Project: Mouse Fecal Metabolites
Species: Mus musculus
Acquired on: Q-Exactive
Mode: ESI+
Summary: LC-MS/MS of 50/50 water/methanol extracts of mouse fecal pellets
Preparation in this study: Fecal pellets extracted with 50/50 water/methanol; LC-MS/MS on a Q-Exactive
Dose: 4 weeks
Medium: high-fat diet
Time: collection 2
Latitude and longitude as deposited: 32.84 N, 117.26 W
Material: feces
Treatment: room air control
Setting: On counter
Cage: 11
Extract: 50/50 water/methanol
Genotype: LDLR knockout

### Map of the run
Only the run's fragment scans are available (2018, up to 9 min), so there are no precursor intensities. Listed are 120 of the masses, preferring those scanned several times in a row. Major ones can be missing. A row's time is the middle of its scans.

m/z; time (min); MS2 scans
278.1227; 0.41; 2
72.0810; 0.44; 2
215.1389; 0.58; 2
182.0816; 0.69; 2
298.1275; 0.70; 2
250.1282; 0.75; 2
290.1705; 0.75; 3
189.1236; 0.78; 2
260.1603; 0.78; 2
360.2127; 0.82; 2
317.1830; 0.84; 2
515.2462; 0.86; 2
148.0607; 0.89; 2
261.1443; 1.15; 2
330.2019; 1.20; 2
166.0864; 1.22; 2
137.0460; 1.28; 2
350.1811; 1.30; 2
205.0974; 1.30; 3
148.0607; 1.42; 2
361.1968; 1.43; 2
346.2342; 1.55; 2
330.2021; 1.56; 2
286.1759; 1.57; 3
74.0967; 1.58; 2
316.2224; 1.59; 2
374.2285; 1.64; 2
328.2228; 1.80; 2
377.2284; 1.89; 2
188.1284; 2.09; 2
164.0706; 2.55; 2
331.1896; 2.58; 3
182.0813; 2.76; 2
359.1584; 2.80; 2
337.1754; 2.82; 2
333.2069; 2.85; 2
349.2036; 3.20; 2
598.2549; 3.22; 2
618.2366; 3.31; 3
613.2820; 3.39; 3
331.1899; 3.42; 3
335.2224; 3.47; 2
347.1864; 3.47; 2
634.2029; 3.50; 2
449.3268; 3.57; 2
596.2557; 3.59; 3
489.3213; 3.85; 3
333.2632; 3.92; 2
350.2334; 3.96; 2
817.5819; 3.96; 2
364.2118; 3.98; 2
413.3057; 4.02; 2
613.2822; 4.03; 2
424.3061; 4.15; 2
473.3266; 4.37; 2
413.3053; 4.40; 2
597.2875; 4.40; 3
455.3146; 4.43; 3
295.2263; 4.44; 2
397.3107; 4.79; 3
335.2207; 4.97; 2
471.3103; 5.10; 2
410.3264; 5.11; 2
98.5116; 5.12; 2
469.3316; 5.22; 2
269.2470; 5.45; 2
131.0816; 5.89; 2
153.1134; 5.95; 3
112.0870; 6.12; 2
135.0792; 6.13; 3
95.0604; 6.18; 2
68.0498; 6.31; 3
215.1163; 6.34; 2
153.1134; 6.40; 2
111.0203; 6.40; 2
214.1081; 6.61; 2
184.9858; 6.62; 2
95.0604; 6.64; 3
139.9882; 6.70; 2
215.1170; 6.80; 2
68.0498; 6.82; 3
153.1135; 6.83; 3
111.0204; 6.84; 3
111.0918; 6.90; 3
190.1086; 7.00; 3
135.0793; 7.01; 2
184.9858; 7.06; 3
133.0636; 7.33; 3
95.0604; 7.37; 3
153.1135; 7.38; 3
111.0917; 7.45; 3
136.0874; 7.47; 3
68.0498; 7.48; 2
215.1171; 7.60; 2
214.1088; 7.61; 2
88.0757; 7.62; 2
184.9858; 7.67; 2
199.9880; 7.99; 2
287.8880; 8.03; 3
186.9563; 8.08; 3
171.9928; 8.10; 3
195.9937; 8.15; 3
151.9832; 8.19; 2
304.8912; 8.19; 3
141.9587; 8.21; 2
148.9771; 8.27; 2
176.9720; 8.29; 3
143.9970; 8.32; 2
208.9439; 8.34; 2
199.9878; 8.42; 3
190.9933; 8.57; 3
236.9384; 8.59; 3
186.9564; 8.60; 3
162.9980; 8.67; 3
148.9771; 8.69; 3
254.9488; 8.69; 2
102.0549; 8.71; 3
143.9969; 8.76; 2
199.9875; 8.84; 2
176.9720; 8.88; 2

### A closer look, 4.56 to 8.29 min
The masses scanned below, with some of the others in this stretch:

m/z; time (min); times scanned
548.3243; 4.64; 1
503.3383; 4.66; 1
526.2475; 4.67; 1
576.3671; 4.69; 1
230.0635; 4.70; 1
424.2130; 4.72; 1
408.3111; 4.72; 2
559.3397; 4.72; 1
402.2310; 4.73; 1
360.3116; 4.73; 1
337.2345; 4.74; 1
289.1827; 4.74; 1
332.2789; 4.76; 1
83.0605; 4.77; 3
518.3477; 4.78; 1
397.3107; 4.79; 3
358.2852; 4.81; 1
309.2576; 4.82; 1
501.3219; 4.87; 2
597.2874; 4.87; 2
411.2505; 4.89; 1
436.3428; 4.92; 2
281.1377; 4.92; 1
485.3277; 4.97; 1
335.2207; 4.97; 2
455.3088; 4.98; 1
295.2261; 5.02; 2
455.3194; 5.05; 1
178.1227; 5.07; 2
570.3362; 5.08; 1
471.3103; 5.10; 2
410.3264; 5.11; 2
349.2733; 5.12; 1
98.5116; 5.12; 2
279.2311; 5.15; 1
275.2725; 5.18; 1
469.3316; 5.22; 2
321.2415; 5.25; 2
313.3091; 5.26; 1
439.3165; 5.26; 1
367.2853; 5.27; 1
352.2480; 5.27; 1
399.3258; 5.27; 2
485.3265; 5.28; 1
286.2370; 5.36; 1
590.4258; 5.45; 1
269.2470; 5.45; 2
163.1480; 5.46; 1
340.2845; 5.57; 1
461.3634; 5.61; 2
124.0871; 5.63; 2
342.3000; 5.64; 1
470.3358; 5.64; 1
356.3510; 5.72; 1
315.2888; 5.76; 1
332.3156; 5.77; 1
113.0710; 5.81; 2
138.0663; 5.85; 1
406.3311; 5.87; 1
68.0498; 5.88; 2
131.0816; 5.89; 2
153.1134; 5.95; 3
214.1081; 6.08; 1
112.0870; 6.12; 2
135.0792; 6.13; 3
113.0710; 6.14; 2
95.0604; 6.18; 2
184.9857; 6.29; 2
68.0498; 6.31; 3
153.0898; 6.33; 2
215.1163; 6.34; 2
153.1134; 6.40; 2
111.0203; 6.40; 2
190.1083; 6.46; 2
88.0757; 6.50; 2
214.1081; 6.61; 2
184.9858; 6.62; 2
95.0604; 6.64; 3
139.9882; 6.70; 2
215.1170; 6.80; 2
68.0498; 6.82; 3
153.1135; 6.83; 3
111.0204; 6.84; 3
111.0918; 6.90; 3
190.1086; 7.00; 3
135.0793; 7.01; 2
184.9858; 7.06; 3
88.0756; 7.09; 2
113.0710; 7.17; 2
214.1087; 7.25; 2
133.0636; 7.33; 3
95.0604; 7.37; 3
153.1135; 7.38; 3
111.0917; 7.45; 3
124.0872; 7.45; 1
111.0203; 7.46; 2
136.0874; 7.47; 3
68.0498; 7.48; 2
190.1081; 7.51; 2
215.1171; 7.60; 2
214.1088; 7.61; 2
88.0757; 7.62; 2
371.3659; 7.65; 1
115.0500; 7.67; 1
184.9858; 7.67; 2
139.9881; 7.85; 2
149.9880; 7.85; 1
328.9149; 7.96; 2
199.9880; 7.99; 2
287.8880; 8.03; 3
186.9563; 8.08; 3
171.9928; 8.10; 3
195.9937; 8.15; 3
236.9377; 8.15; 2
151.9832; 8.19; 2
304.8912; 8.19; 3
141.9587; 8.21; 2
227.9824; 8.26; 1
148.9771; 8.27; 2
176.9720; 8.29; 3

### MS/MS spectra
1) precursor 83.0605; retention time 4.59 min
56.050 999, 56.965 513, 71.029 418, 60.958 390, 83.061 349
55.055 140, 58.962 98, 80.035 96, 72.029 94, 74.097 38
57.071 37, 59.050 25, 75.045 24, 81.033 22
Composition C4H7N2+; not identified further. This scan alone may not settle the call.

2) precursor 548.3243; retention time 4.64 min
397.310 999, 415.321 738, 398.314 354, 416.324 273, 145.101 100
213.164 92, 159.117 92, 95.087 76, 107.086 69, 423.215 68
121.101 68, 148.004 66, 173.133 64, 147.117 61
Ion C27H50NO8S+, likely [M+NH4]+ of C27H46O8S; structure open.

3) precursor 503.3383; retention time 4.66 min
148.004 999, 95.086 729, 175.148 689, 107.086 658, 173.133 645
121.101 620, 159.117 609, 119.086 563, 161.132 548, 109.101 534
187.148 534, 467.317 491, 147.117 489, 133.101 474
Composition C30H47O6+; not identified further.
Peak formulas, by exact mass: 95.086 = C7H11+; 107.086 = C8H11+; 109.101 = C8H13+; 119.086 = C9H11+; 133.101 = C10H13+; 147.117 = C11H15+; 159.117 = C12H15+; 161.132 = C12H17+; 173.133 = C13H17+; 175.148 = C13H19+; 187.148 = C14H19+; 467.317 = C30H43O4+ loss of 2 H2O

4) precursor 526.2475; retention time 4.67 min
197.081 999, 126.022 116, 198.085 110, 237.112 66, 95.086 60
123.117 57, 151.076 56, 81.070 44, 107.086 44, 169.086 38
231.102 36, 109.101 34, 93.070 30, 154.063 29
Fragments with one fitting formula: 123.117 C9H15+, 95.086 C7H11+.

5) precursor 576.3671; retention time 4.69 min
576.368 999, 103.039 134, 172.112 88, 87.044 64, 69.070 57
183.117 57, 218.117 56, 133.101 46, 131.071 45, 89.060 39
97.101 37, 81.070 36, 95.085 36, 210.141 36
Fragments with one fitting formula: 172.112 C12H14N+, 133.101 C10H13+, 103.039 C4H7O3+, 97.101 C7H13+, 95.085 C7H11+, 89.060 C4H9O2+, 87.044 C4H7O2+, 81.070 C6H9+, 69.070 C5H9+.

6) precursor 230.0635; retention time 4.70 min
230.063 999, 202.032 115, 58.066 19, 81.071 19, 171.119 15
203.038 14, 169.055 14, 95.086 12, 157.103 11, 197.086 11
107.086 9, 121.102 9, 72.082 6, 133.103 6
Ion C13H12NOS+, likely [M+H]+ of C13H11NOS; structure open.
Peak formulas, by exact mass: 202.032 = C11H8NOS+ loss of C2H4; 230.063 = C13H12NOS+ (precursor)
Candidates for C13H11NOS [M+H]+, with the chance of each: CCN1C(=O)c2cccc3c(S)ccc1c23 (in silico): 0.19; something else: 0.81

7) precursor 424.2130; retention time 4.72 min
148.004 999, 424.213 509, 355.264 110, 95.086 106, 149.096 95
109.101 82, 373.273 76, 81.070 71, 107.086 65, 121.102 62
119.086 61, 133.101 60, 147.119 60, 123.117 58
Ion C20H35NNaO5S+, likely [M+Na]+ of C20H35NO5S; structure open.
Peak formulas, by exact mass: 81.070 = C6H9+; 95.086 = C7H11+; 107.086 = C8H11+; 109.101 = C8H13+; 119.086 = C9H11+; 123.117 = C9H15+; 133.101 = C10H13+; 149.096 = C10H13O+; 424.213 = C20H35NNaO5S+ (precursor)

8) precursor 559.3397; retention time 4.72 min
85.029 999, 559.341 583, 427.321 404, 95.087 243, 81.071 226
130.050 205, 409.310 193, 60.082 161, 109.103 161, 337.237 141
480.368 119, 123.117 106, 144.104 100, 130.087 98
Fragments with one fitting formula: 130.087 C6H12NO2+, 130.050 C5H8NO3+, 123.117 C9H15+, 95.087 C7H11+, 85.029 C4H5O2+, 81.071 C6H9+, 60.082 C3H10N+.

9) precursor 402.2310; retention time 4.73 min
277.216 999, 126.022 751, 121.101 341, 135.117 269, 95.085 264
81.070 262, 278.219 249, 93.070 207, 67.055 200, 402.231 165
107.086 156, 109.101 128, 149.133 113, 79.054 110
Elutes with scan 7, and the two masses fit one molecule, C20H35NO5S, as [M+Na]+ there and [M+H]+ here. A weak lead: FA 18:3;O amide of taurine, C20H35NO5S, [M+H]+.
Peak formulas, by exact mass: 67.055 = C5H7+; 79.054 = C6H7+; 81.070 = C6H9+; 93.070 = C7H9+; 95.085 = C7H11+; 107.086 = C8H11+; 109.101 = C8H13+; 126.022 = C2H8NO3S+; 135.117 = C10H15+; 149.133 = C11H17+; 277.216 = C18H29O2+; 402.231 = C20H36NO5S+ (precursor)

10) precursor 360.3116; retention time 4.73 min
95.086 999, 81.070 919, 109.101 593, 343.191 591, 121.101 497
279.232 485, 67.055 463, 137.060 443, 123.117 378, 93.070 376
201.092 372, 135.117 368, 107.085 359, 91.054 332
Ion C20H42NO4+, likely [M+NH4]+ of C20H38O4; structure open. This scan alone may not settle the call.
Peak formulas, by exact mass: 67.055 = C5H7+; 81.070 = C6H9+; 91.054 = C7H7+; 93.070 = C7H9+; 95.086 = C7H11+; 107.085 = C8H11+; 109.101 = C8H13+; 123.117 = C9H15+; 135.117 = C10H15+; 137.060 = C8H9O2+; 279.232 = C18H31O2+

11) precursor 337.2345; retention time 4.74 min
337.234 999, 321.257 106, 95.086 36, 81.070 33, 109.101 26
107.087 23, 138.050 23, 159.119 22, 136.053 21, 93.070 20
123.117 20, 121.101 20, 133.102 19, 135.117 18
Fragments with one fitting formula: 135.117 C10H15+, 133.102 C10H13+, 123.117 C9H15+, 109.101 C8H13+, 107.087 C8H11+, 95.086 C7H11+, 93.070 C7H9+, 81.070 C6H9+.

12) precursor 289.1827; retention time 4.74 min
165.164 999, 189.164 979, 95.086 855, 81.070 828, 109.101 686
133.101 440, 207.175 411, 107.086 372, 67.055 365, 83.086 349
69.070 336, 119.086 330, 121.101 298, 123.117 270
Ranked ion formulas (unconfirmed): C15H29O3S+ 0.61. If C15H29O3S+: assigned ions: 207.175 C14H23O+, 189.164 C14H21+, 165.164 C12H21+, 133.101 C10H13+, 123.117 C9H15+, 119.086 C9H11+, 109.101 C8H13+, 107.086 C8H11+, 95.086 C7H11+, 83.086 C6H11+, 81.070 C6H9+, 69.070 C5H9+, 67.055 C5H7+.

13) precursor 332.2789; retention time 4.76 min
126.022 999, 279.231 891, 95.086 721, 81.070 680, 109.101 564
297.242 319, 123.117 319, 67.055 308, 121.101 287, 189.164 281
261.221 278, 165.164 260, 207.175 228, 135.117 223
Ion C18H38NO4+, likely [M+NH4]+ of C18H34O4; structure open.
Peak formulas, by exact mass: 67.055 = C5H7+; 81.070 = C6H9+; 95.086 = C7H11+; 109.101 = C8H13+; 123.117 = C9H15+; 135.117 = C10H15+; 165.164 = C12H21+; 261.221 = C18H29O+; 279.231 = C18H31O2+ loss of 2 H2O + NH3; 297.242 = C18H33O3+ loss of H2O + NH3

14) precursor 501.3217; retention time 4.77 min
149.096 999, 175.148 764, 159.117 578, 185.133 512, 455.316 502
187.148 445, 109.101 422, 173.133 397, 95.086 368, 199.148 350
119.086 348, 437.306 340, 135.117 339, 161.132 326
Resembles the [M+H]+ spectrum of ilexgeninA (CC1CCC2(C(=O)O)CCC3(C)C(=CCC4C5(C)CCC(O)C(C)(C(=O)O)C5CCC43C)C2C1(C)O, m/z 503.3367); the precursor differs by -H2. Formula C30H44O6, [M+H]+. The scaffold is a hypothesis.
Peak formulas, by exact mass: 95.086 = C7H11+; 109.101 = C8H13+; 119.086 = C9H11+; 135.117 = C10H15+; 159.117 = C12H15+; 161.132 = C12H17+; 173.133 = C13H17+; 175.148 = C13H19+; 185.133 = C14H17+; 187.148 = C14H19+; 199.148 = C15H19+; 437.306 = C29H41O3+ loss of CH2O2 + H2O

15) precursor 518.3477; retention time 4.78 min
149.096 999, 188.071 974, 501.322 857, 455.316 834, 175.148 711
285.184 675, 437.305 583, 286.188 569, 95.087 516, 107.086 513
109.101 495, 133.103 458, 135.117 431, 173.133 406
Elutes with scan 14, and together they fit one molecule, C30H44O6, as [M+H]+ there and [M+NH4]+ here. That would make the ion C30H48NO6+.
Peak formulas, by exact mass: 95.087 = C7H11+; 107.086 = C8H11+; 109.101 = C8H13+; 135.117 = C10H15+; 149.096 = C10H13O+; 173.133 = C13H17+; 175.148 = C13H19+; 188.071 = C11H10NO2+; 285.184 = C19H25O2+; 437.305 = C29H41O3+; 455.316 = C29H43O4+ loss of CH5NO2; 501.322 = C30H45O6+ loss of NH3

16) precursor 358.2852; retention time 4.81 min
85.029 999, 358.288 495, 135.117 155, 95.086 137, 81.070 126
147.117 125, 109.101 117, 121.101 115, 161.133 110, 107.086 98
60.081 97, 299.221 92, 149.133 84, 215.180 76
Fragments with one fitting formula: 161.133 C12H17+, 149.133 C11H17+, 147.117 C11H15+, 135.117 C10H15+, 109.101 C8H13+, 107.086 C8H11+, 95.086 C7H11+, 85.029 C4H5O2+, 81.070 C6H9+, 60.081 C3H10N+.

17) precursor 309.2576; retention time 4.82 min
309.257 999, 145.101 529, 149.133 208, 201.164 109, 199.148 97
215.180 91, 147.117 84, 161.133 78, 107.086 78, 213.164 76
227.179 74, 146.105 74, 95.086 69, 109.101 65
Tentative composition C23H33+.
Peak formulas, by exact mass: 95.086 = C7H11+; 107.086 = C8H11+; 109.101 = C8H13+; 145.101 = C11H13+; 147.117 = C11H15+; 149.133 = C11H17+; 161.133 = C12H17+; 199.148 = C15H19+; 201.164 = C15H21+; 213.164 = C16H21+ loss of C7H12; 215.180 = C16H23+ loss of C7H10; 227.179 = C17H23+ loss of C6H10; 309.257 = C23H33+ (precursor)

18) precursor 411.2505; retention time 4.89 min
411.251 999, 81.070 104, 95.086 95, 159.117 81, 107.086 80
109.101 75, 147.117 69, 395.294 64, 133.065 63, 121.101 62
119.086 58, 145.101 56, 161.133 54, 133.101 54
Level 3: related to the [M+Na]+ ion of 3Beta-Hydroxy-23,24-Bisnorchol-5-Enic Acid, CC(C(=O)O)C1CCC2C3CC=C4CC(O)CCC4(C)C3CCC12C, with +C2H2O (+42.0106 Da). So [M+Na]+ of C24H36O4. Treat the relationship as a lead only.
Peak formulas, by exact mass: 81.070 = C6H9+; 95.086 = C7H11+; 107.086 = C8H11+; 109.101 = C8H13+; 119.086 = C9H11+; 133.065 = C9H9O+; 133.101 = C10H13+; 145.101 = C11H13+; 147.117 = C11H15+; 159.117 = C12H15+; 161.133 = C12H17+; 411.251 = C24H36NaO4+ (precursor)

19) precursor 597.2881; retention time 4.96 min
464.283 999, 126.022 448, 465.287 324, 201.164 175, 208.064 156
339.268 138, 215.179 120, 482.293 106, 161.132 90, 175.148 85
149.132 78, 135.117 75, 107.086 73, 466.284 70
Taurochenodeoxycholic acid 3-sulfate, CC(CCC(=O)NCCS(=O)(=O)O)C1CCC2C3C(O)CC4CC(OS(=O)(=O)O)CCC4(C)C3CCC12C or a close isomer (C26H45NO9S2, [M+NH4]+). Likely class: Steroids and steroid derivatives.
Peak formulas, by exact mass: 107.086 = C8H11+; 126.022 = C2H8NO3S+; 135.117 = C10H15+; 149.132 = C11H17+; 161.132 = C12H17+; 175.148 = C13H19+; 201.164 = C15H21+; 208.064 = C7H14NO4S+; 215.179 = C16H23+; 339.268 = C24H35O+; 466.284 = C22H44NO7S+
Candidates for C26H45NO9S2 [M+NH4]+, with the chance of each: Taurochenodeoxycholic acid 3-sulfate, CC(CCC(=O)NCCS(=O)(=O)O)C1CCC2C3C(O)CC4CC(OS(=O)(=O)O)CCC4(C)C3CCC12C: 0.38; Taurochenodeoxycholic acid 7-sulfate, CC(CCC(=O)NCCS(=O)(=O)O)C1CCC2C3C(OS(=O)(=O)O)CC4CC(O)CCC4(C)C3CCC12C: 0.12; taurodeoxycholic acid 3-sulfate, CC(CCC(=O)NCCS(=O)(=O)O)C1CCC2C3CCC4CC(OS(=O)(=O)O)CCC4(C)C3CC(O)C12C: 0.09; something else: 0.41

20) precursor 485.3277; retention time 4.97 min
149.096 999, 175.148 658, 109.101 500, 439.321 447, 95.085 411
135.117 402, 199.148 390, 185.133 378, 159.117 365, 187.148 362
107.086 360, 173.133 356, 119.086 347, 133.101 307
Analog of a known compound (C=C(C)C1CCC2(C(=O)O)CCC3(C)C(CCC4C5(C)CCC(=O)C(C)(C)C5C(O)CC43C)C12); mass difference +13.9793, +O -H2. That gives C30H44O5 ([M+H]+). The link is tentative.
Peak formulas, by exact mass: 95.085 = C7H11+; 107.086 = C8H11+; 109.101 = C8H13+; 119.086 = C9H11+; 133.101 = C10H13+; 135.117 = C10H15+; 149.096 = C10H13O+; 159.117 = C12H15+; 173.133 = C13H17+; 175.148 = C13H19+; 185.133 = C14H17+; 187.148 = C14H19+; 199.148 = C15H19+

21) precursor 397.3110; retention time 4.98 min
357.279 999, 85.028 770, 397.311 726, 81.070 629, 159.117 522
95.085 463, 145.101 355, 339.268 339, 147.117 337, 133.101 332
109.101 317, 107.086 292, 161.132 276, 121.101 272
Composition C27H41O2+; not identified further.
Peak formulas, by exact mass: 81.070 = C6H9+; 85.028 = C4H5O2+; 95.085 = C7H11+; 107.086 = C8H11+; 109.101 = C8H13+; 133.101 = C10H13+; 145.101 = C11H13+; 147.117 = C11H15+; 159.117 = C12H15+; 161.132 = C12H17+; 339.268 = C24H35O+ loss of C3H6O; 357.279 = C24H37O2+ loss of C3H4; 397.311 = C27H41O2+ (precursor)

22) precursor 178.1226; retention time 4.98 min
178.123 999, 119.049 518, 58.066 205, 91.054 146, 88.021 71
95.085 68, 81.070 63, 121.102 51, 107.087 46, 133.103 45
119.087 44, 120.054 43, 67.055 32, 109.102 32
Composition C11H16NO+; not identified further.
Peak formulas, by exact mass: 58.066 = C3H8N+; 67.055 = C5H7+; 81.070 = C6H9+ loss of C5H7NO; 91.054 = C7H7+ loss of C4H9NO; 95.085 = C7H11+ loss of C4H5NO; 107.087 = C8H11+ loss of C3H5NO; 109.102 = C8H13+ loss of C3H3NO; 119.049 = C8H7O+ loss of C3H9N; 178.123 = C11H16NO+ (precursor)
Candidates for C11H16NO [M]+, with the chance of each: (3-formylphenyl)methyl-trimethylazanium, C[N+](C)(C)Cc1cccc(C=O)c1: 0.27; (2-formylphenyl)methyl-trimethylazanium, C[N+](C)(C)Cc1ccccc1C=O: 0.27; trimethyl(phenacyl)azanium, C[N+](C)(C)CC(=O)c1ccccc1: 0.16; (4-formylphenyl)methyl-trimethylazanium, C[N+](C)(C)Cc1ccc(C=O)cc1: 0.04; something else: 0.26

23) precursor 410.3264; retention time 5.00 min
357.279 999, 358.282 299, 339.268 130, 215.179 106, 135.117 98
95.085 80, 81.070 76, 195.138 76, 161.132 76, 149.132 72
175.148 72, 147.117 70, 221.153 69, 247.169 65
[M+NH4]+ of Deoxycholic acid (C24H40O4); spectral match. C1CC(O)CC2CCC3C(CC(O)C4(C)C(C(C)CCC(=O)O)CCC34)C12C Ambiguous: ChenoDeoxyCholic acid (CC(CCC(=O)O)C1CCC2C3C(O)CC4CC(O)CCC4(C)C3CCC12C) fits too. (Lipids and lipid-like molecules > Steroids and steroid derivatives).
Peak formulas, by exact mass: 81.070 = C6H9+; 95.085 = C7H11+; 135.117 = C10H15+; 147.117 = C11H15+; 149.132 = C11H17+; 161.132 = C12H17+; 175.148 = C13H19+; 195.138 = C12H19O2+; 215.179 = C16H23+; 221.153 = C14H21O2+; 339.268 = C24H35O+; 357.279 = C24H37O2+ loss of 2 H2O + NH3

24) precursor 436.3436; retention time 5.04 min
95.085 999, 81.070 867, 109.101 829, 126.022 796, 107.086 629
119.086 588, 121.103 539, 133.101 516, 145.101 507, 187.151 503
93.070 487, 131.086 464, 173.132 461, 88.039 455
Tentative composition C26H46NO4+.
Peak formulas, by exact mass: 81.070 = C6H9+; 88.039 = C3H6NO2+; 93.070 = C7H9+; 95.085 = C7H11+; 107.086 = C8H11+; 109.101 = C8H13+; 119.086 = C9H11+; 131.086 = C10H11+; 133.101 = C10H13+; 145.101 = C11H13+; 173.132 = C13H17+

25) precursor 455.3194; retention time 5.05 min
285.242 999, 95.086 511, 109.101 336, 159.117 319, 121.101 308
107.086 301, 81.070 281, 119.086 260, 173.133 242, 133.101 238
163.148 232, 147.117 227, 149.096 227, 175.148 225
Composition C29H43O4+; not identified further.
Peak formulas, by exact mass: 81.070 = C6H9+; 95.086 = C7H11+; 107.086 = C8H11+; 109.101 = C8H13+; 119.086 = C9H11+; 133.101 = C10H13+; 147.117 = C11H15+; 149.096 = C10H13O+; 159.117 = C12H15+; 163.148 = C12H19+; 173.133 = C13H17+; 175.148 = C13H19+; 285.242 = C17H33O3+

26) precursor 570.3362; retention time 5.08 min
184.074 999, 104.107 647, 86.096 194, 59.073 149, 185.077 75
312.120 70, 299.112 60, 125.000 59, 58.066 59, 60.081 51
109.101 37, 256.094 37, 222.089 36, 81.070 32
Fragments with one fitting formula: 104.107 C5H14NO+, 86.096 C5H12N+, 60.081 C3H10N+, 58.066 C3H8N+.

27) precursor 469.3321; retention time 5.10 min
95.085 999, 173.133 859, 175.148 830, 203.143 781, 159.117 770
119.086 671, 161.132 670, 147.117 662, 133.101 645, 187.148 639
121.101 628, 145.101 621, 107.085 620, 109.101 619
Composition C30H45O4+; not identified further.
Peak formulas, by exact mass: 95.085 = C7H11+; 107.085 = C8H11+; 109.101 = C8H13+; 119.086 = C9H11+; 133.101 = C10H13+; 145.101 = C11H13+; 147.117 = C11H15+; 159.117 = C12H15+; 161.132 = C12H17+; 173.133 = C13H17+; 175.148 = C13H19+; 187.148 = C14H19+; 203.143 = C14H19O+

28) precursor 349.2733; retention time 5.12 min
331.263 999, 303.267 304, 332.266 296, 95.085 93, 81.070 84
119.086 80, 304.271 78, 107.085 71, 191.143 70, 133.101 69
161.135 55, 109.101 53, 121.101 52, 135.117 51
Level 3: related to the [M+H]+ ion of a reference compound, CC1=C(CCC(C)CC(=O)O)C2(C)CCCC(C)(C)C2C(=O)C1, with +C2H4 (+28.0313 Da). Ion C22H37O3+, neutral C22H36O3. Treat the relationship as a lead only.
Peak formulas, by exact mass: 81.070 = C6H9+; 95.085 = C7H11+; 107.085 = C8H11+; 109.101 = C8H13+; 119.086 = C9H11+; 133.101 = C10H13+; 135.117 = C10H15+; 191.143 = C13H19O+; 303.267 = C21H35O+ loss of CH2O2; 331.263 = C22H35O2+ loss of H2O

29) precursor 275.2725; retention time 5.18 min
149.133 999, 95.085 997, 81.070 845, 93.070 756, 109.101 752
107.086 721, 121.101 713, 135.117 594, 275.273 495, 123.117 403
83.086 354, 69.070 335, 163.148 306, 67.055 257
Composition C20H35+; not identified further.
Peak formulas, by exact mass: 67.055 = C5H7+; 69.070 = C5H9+; 81.070 = C6H9+; 83.086 = C6H11+; 93.070 = C7H9+; 95.085 = C7H11+; 107.086 = C8H11+; 109.101 = C8H13+; 123.117 = C9H15+; 135.117 = C10H15+; 149.133 = C11H17+; 163.148 = C12H19+; 275.273 = C20H35+ (precursor)

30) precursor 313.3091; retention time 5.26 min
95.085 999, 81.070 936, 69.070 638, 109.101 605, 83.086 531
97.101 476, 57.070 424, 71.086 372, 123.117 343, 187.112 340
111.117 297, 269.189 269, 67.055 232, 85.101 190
Ion C20H41O2+, likely [M+H]+ of C20H40O2; structure open.
Peak formulas, by exact mass: 57.070 = C4H9+; 67.055 = C5H7+; 69.070 = C5H9+; 71.086 = C5H11+; 81.070 = C6H9+; 83.086 = C6H11+; 85.101 = C6H13+; 95.085 = C7H11+; 97.101 = C7H13+; 109.101 = C8H13+; 111.117 = C8H15+; 123.117 = C9H15+

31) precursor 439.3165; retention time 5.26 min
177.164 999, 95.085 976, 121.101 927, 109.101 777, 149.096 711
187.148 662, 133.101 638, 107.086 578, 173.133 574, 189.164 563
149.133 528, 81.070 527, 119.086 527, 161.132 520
Composition C29H43O3+; not identified further.
Peak formulas, by exact mass: 81.070 = C6H9+; 95.085 = C7H11+; 107.086 = C8H11+; 109.101 = C8H13+; 119.086 = C9H11+; 133.101 = C10H13+; 149.096 = C10H13O+; 149.133 = C11H17+; 161.132 = C12H17+; 173.133 = C13H17+; 177.164 = C13H21+; 187.148 = C14H19+; 189.164 = C14H21+

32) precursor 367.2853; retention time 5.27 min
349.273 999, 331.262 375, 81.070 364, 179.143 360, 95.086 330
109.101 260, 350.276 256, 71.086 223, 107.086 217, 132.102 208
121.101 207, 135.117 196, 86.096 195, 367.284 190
Fragments with one fitting formula: 135.117 C10H15+, 109.101 C8H13+, 107.086 C8H11+, 95.086 C7H11+, 86.096 C5H12N+, 81.070 C6H9+, 71.086 C5H11+.

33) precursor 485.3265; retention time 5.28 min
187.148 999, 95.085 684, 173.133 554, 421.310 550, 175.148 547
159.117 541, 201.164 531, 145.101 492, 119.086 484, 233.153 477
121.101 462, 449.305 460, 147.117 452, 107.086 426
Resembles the [M+H]+ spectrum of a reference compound (C=C(C)C1CCC2(C(=O)O)CCC3(C)C(CCC4C5(C)CCC(=O)C(C)(C)C5C(O)CC43C)C12, m/z 471.3469); the precursor differs by +O -H2. So [M+H]+ of C30H44O5. Probably CH2 oxidized to a carbonyl; the site is not known. The link is tentative.
Peak formulas, by exact mass: 95.085 = C7H11+; 107.086 = C8H11+; 119.086 = C9H11+; 145.101 = C11H13+; 147.117 = C11H15+; 159.117 = C12H15+; 173.133 = C13H17+; 175.148 = C13H19+; 187.148 = C14H19+; 201.164 = C15H21+; 233.153 = C15H21O2+; 421.310 = C29H41O2+ loss of CH2O2 + H2O; 449.305 = C30H41O3+ loss of 2 H2O

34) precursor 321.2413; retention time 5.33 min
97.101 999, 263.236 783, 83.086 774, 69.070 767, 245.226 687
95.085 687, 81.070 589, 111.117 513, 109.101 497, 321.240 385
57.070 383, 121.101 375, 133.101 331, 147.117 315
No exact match. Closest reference: FA 18:2;O ([M+H-H2O]+ 279.2319), shifted by +42.0106 (+C2H2O). That gives C20H33O3+. The link is tentative.
Peak formulas, by exact mass: 57.070 = C4H9+; 69.070 = C5H9+; 81.070 = C6H9+; 83.086 = C6H11+; 95.085 = C7H11+; 97.101 = C7H13+; 109.101 = C8H13+; 111.117 = C8H15+; 133.101 = C10H13+; 147.117 = C11H15+; 245.226 = C18H29+ loss of C2H4O3; 263.236 = C18H31O+ loss of C2H2O2; 321.240 = C20H33O3+ (precursor)

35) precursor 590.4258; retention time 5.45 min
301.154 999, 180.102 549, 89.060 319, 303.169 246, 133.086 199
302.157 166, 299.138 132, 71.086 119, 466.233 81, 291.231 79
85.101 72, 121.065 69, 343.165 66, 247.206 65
Composition C31H60NO9+; not identified further. Likely class: Phenol ethers.
Peak formulas, by exact mass: 71.086 = C5H11+; 85.101 = C6H13+; 121.065 = C8H9O+; 180.102 = C10H14NO2+; 247.206 = C17H27O+; 291.231 = C19H31O2+; 299.138 = C14H21NO6+•; 301.154 = C14H23NO6+•

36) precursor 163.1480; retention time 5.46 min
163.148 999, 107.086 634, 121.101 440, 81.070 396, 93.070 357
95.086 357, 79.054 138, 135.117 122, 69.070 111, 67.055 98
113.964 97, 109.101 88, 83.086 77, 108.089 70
Composition C12H19+; not identified further. May be an in-source fragment.
Peak formulas, by exact mass: 67.055 = C5H7+ loss of C7H12; 69.070 = C5H9+ loss of C7H10; 79.054 = C6H7+ loss of C6H12; 81.070 = C6H9+ loss of C6H10; 83.086 = C6H11+ loss of C6H8; 93.070 = C7H9+ loss of C5H10; 95.086 = C7H11+ loss of C5H8; 107.086 = C8H11+ loss of C4H8; 109.101 = C8H13+ loss of C4H6; 135.117 = C10H15+ loss of C2H4; 163.148 = C12H19+ (precursor)

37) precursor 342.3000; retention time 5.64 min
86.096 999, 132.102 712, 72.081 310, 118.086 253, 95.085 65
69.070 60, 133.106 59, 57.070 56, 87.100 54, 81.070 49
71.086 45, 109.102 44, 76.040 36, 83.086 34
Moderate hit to Leu-C14:0, CC(C)CC(NC(=O)CCCCCCCCCCCCC)C(=O)O; C20H39NO3 as [M+H]+. The formula is firmer than the structure. The spectrum does not place double bonds or branches.
Peak formulas, by exact mass: 57.070 = C4H9+; 69.070 = C5H9+; 71.086 = C5H11+; 81.070 = C6H9+; 83.086 = C6H11+; 86.096 = C5H12N+; 95.085 = C7H11+; 109.102 = C8H13+; 132.102 = C6H14NO2+

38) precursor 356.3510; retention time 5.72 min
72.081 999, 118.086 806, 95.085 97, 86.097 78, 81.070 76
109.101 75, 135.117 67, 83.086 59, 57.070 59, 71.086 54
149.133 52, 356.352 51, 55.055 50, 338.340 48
Level 3: related to the [M+H]+ ion of a known compound, CCCCCCCCCCCCCCCCCC(=O)NC(C(=O)O)C(C)C, with -CO (-27.9949 Da). Likely C22H45NO2, observed as [M+H]+. The scaffold is a hypothesis.
Peak formulas, by exact mass: 55.055 = C4H7+; 57.070 = C4H9+; 71.086 = C5H11+; 72.081 = C4H10N+; 81.070 = C6H9+; 83.086 = C6H11+; 95.085 = C7H11+; 109.101 = C8H13+; 118.086 = C5H12NO2+; 135.117 = C10H15+; 149.133 = C11H17+; 338.340 = C22H44NO+ loss of H2O; 356.352 = C22H46NO2+ (precursor)

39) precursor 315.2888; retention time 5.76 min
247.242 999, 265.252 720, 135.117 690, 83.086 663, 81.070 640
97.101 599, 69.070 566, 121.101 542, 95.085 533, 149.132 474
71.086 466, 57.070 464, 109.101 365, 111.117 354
Ion C19H39O3+, likely [M+H]+ of C19H38O3; structure open. Likely class: Fatty Acyls.
Peak formulas, by exact mass: 57.070 = C4H9+; 69.070 = C5H9+; 71.086 = C5H11+; 81.070 = C6H9+; 83.086 = C6H11+; 95.085 = C7H11+; 97.101 = C7H13+; 109.101 = C8H13+; 111.117 = C8H15+; 135.117 = C10H15+; 149.132 = C11H17+; 247.242 = C18H31+; 265.252 = C18H33O+

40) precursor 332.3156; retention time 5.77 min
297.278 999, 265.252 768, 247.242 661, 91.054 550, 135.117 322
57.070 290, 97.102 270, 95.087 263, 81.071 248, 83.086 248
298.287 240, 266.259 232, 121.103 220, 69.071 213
Appears at about the same time as scan 39, and together they fit one molecule, C19H38O3, as [M+H]+ there and [M+NH4]+ here. So this ion is probably C19H42NO3+.
Peak formulas, by exact mass: 57.070 = C4H9+; 69.071 = C5H9+; 81.071 = C6H9+; 83.086 = C6H11+; 91.054 = C7H7+; 95.087 = C7H11+; 97.102 = C7H13+; 135.117 = C10H15+; 247.242 = C18H31+; 265.252 = C18H33O+; 297.278 = C19H37O2+ loss of H2O + NH3
Candidates for C19H38O3 [M+NH4]+, with the chance of each: Methyl 12-hydroxyoctadecanoate, CCCCCCC(O)CCCCCCCCCCC(=O)OC: 0.14; methyl 10-hydroxyoctadecanoate, CCCCCCCCC(O)CCCCCCCCC(=O)OC: 0.10; methyl (9R)-9-hydroxyoctadecanoate, CCCCCCCCCC(O)CCCCCCCC(=O)OC: 0.08; methyl 11-hydroxyoctadecanoate, CCCCCCCC(O)CCCCCCCCCC(=O)OC: 0.07; methyl 13-hydroxyoctadecanoate, CCCCCC(O)CCCCCCCCCCCC(=O)OC: 0.03; something else: 0.58

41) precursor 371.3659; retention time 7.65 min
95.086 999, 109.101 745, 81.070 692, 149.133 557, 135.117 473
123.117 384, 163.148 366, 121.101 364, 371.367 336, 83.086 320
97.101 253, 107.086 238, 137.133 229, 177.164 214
Composition C27H47+; not identified further.
Peak formulas, by exact mass: 81.070 = C6H9+; 83.086 = C6H11+; 95.086 = C7H11+; 97.101 = C7H13+; 107.086 = C8H11+; 109.101 = C8H13+; 123.117 = C9H15+; 135.117 = C10H15+; 137.133 = C10H17+; 149.133 = C11H17+; 163.148 = C12H19+; 177.164 = C13H21+; 371.367 = C27H47+ (precursor)

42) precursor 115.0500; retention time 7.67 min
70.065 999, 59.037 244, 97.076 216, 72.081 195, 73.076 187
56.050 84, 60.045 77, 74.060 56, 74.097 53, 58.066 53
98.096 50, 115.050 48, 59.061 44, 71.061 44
Tentative composition C4H7N2O2+. The call may need more than this one scan. Much of the strong signal is not assigned to this ion.

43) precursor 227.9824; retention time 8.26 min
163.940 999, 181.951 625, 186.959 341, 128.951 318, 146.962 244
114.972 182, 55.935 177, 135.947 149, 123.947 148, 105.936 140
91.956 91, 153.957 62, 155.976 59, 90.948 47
Reads as inorganic or metal-containing ion.

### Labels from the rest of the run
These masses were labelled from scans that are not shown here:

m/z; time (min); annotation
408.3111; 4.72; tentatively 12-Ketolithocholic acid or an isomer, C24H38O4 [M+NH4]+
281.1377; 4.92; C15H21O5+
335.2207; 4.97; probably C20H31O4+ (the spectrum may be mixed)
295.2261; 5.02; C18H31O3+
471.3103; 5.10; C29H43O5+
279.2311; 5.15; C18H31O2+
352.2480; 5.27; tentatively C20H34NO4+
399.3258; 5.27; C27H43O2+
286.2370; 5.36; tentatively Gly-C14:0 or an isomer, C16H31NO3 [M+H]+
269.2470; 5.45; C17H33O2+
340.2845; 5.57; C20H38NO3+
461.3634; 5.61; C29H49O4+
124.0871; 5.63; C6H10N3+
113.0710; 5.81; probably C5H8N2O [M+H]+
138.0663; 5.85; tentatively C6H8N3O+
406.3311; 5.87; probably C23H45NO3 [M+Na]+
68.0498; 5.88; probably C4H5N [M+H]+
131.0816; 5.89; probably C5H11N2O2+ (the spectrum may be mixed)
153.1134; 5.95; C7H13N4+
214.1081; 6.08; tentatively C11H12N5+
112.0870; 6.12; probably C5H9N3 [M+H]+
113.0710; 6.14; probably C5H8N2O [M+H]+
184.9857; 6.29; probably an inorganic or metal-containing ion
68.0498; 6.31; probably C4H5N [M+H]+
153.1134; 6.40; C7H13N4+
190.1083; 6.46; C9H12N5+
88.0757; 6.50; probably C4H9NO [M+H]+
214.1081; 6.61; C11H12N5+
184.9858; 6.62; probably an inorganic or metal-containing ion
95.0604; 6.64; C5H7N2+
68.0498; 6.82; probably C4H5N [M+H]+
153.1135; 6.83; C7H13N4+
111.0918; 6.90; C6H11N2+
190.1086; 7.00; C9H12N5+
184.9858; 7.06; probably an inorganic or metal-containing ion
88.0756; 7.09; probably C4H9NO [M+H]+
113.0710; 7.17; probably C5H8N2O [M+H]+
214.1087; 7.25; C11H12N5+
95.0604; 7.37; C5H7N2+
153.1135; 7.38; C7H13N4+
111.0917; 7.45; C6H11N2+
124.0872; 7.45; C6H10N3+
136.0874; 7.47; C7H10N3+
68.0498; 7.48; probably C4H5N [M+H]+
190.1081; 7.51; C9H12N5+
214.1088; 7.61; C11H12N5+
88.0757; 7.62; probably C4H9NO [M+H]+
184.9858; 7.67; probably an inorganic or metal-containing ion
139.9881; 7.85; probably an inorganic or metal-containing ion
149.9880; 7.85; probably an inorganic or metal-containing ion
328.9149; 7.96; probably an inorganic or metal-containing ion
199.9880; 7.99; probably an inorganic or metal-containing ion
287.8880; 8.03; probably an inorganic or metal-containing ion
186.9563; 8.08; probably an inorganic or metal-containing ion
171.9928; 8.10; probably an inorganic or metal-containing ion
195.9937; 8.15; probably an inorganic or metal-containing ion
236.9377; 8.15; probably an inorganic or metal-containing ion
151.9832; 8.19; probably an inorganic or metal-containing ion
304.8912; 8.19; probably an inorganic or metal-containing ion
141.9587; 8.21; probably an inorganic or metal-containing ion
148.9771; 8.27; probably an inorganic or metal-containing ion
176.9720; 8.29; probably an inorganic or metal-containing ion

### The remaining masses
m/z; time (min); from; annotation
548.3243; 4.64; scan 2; probably C27H46O8S [M+NH4]+
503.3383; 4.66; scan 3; C30H47O6+
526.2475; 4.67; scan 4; not assigned
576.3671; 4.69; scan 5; not assigned
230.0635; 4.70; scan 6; probably C13H11NOS [M+H]+
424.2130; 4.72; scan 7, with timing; probably [M+Na]+ of the molecule that gives 402.2310 (tentatively FA 18:3;O amide of taurine)
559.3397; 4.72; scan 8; not assigned
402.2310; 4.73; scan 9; tentatively FA 18:3;O amide of taurine, C20H35NO5S [M+H]+
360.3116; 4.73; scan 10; probably C20H38O4 [M+NH4]+
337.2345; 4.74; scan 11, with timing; probably [M+Na]+ of the molecule that gives 332.2789 (C18H34O4)
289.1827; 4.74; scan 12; not assigned
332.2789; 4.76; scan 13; probably C18H34O4 [M+NH4]+
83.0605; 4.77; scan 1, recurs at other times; probably C4H7N2+ (perhaps background, or a peak's tail)
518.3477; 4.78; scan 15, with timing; probably [M+NH4]+ of the molecule that gives 501.3219 (C30H44O6)
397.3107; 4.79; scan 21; C27H41O2+
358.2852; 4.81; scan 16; not assigned
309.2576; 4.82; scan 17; tentatively C23H33+
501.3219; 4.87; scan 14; probably C30H44O6 [M+H]+
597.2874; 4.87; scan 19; Taurochenodeoxycholic acid 3-sulfate or an isomer, C26H45NO9S2 [M+NH4]+
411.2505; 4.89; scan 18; probably C24H36O4 [M+Na]+
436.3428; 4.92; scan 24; tentatively C26H46NO4+
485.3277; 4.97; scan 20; probably C30H44O5 [M+H]+
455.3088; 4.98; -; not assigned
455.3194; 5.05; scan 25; C29H43O4+
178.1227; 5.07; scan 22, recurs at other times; C11H16NO+ (perhaps background, or a peak's tail)
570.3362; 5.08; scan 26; not assigned
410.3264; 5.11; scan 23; putatively Deoxycholic acid or an isomer, C24H40O4 [M+NH4]+
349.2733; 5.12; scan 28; probably C22H36O3 [M+H]+
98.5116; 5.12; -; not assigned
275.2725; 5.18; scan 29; C20H35+
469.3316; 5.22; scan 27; C30H45O4+
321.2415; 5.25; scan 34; C20H33O3+
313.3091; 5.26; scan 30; probably C20H40O2 [M+H]+
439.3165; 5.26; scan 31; C29H43O3+
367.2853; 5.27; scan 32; not assigned
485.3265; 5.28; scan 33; probably C30H44O5 [M+H]+
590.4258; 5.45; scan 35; C31H60NO9+
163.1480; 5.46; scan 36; C12H19+
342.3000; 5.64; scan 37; tentatively Leu-C14:0 or an isomer, C20H39NO3 [M+H]+
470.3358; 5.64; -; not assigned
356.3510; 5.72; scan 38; probably C22H45NO2 [M+H]+
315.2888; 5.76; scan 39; probably C19H38O3 [M+H]+
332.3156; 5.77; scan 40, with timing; probably [M+NH4]+ of the molecule that gives 315.2888 (C19H38O3)
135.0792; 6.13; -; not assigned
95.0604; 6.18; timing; probably [M+H-NH3]+ of the molecule that gives 112.0870 (C5H9N3)
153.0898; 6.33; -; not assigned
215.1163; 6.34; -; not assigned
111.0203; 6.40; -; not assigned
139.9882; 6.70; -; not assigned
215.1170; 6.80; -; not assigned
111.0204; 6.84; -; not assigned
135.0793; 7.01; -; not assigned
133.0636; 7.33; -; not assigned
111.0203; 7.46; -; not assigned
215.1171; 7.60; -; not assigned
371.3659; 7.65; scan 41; C27H47+
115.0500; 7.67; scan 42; tentatively C4H7N2O2+ (the spectrum may be mixed)
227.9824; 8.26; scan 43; probably an inorganic or metal-containing ion

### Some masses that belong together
- At 4.73 min, 2 masses probably come from one molecule, tentatively FA 18:3;O amide of taurine (C20H35NO5S): 402.2310 [M+H]+ and 424.2130 [M+Na]+.
- At 4.76 min, 2 masses probably come from one molecule, C18H34O4: 332.2789 [M+NH4]+ and 337.2345 [M+Na]+.
- At 4.87 min, 2 masses probably come from one molecule, C30H44O6: 501.3219 [M+H]+ and 518.3477 [M+NH4]+.
- At 5.76 min, 2 masses probably come from one molecule, C19H38O3: 315.2888 [M+H]+ and 332.3156 [M+NH4]+.
- At 6.12 min, 2 masses probably come from one molecule, C5H9N3: 112.0870 [M+H]+ and 95.0604 [M+H-NH3]+.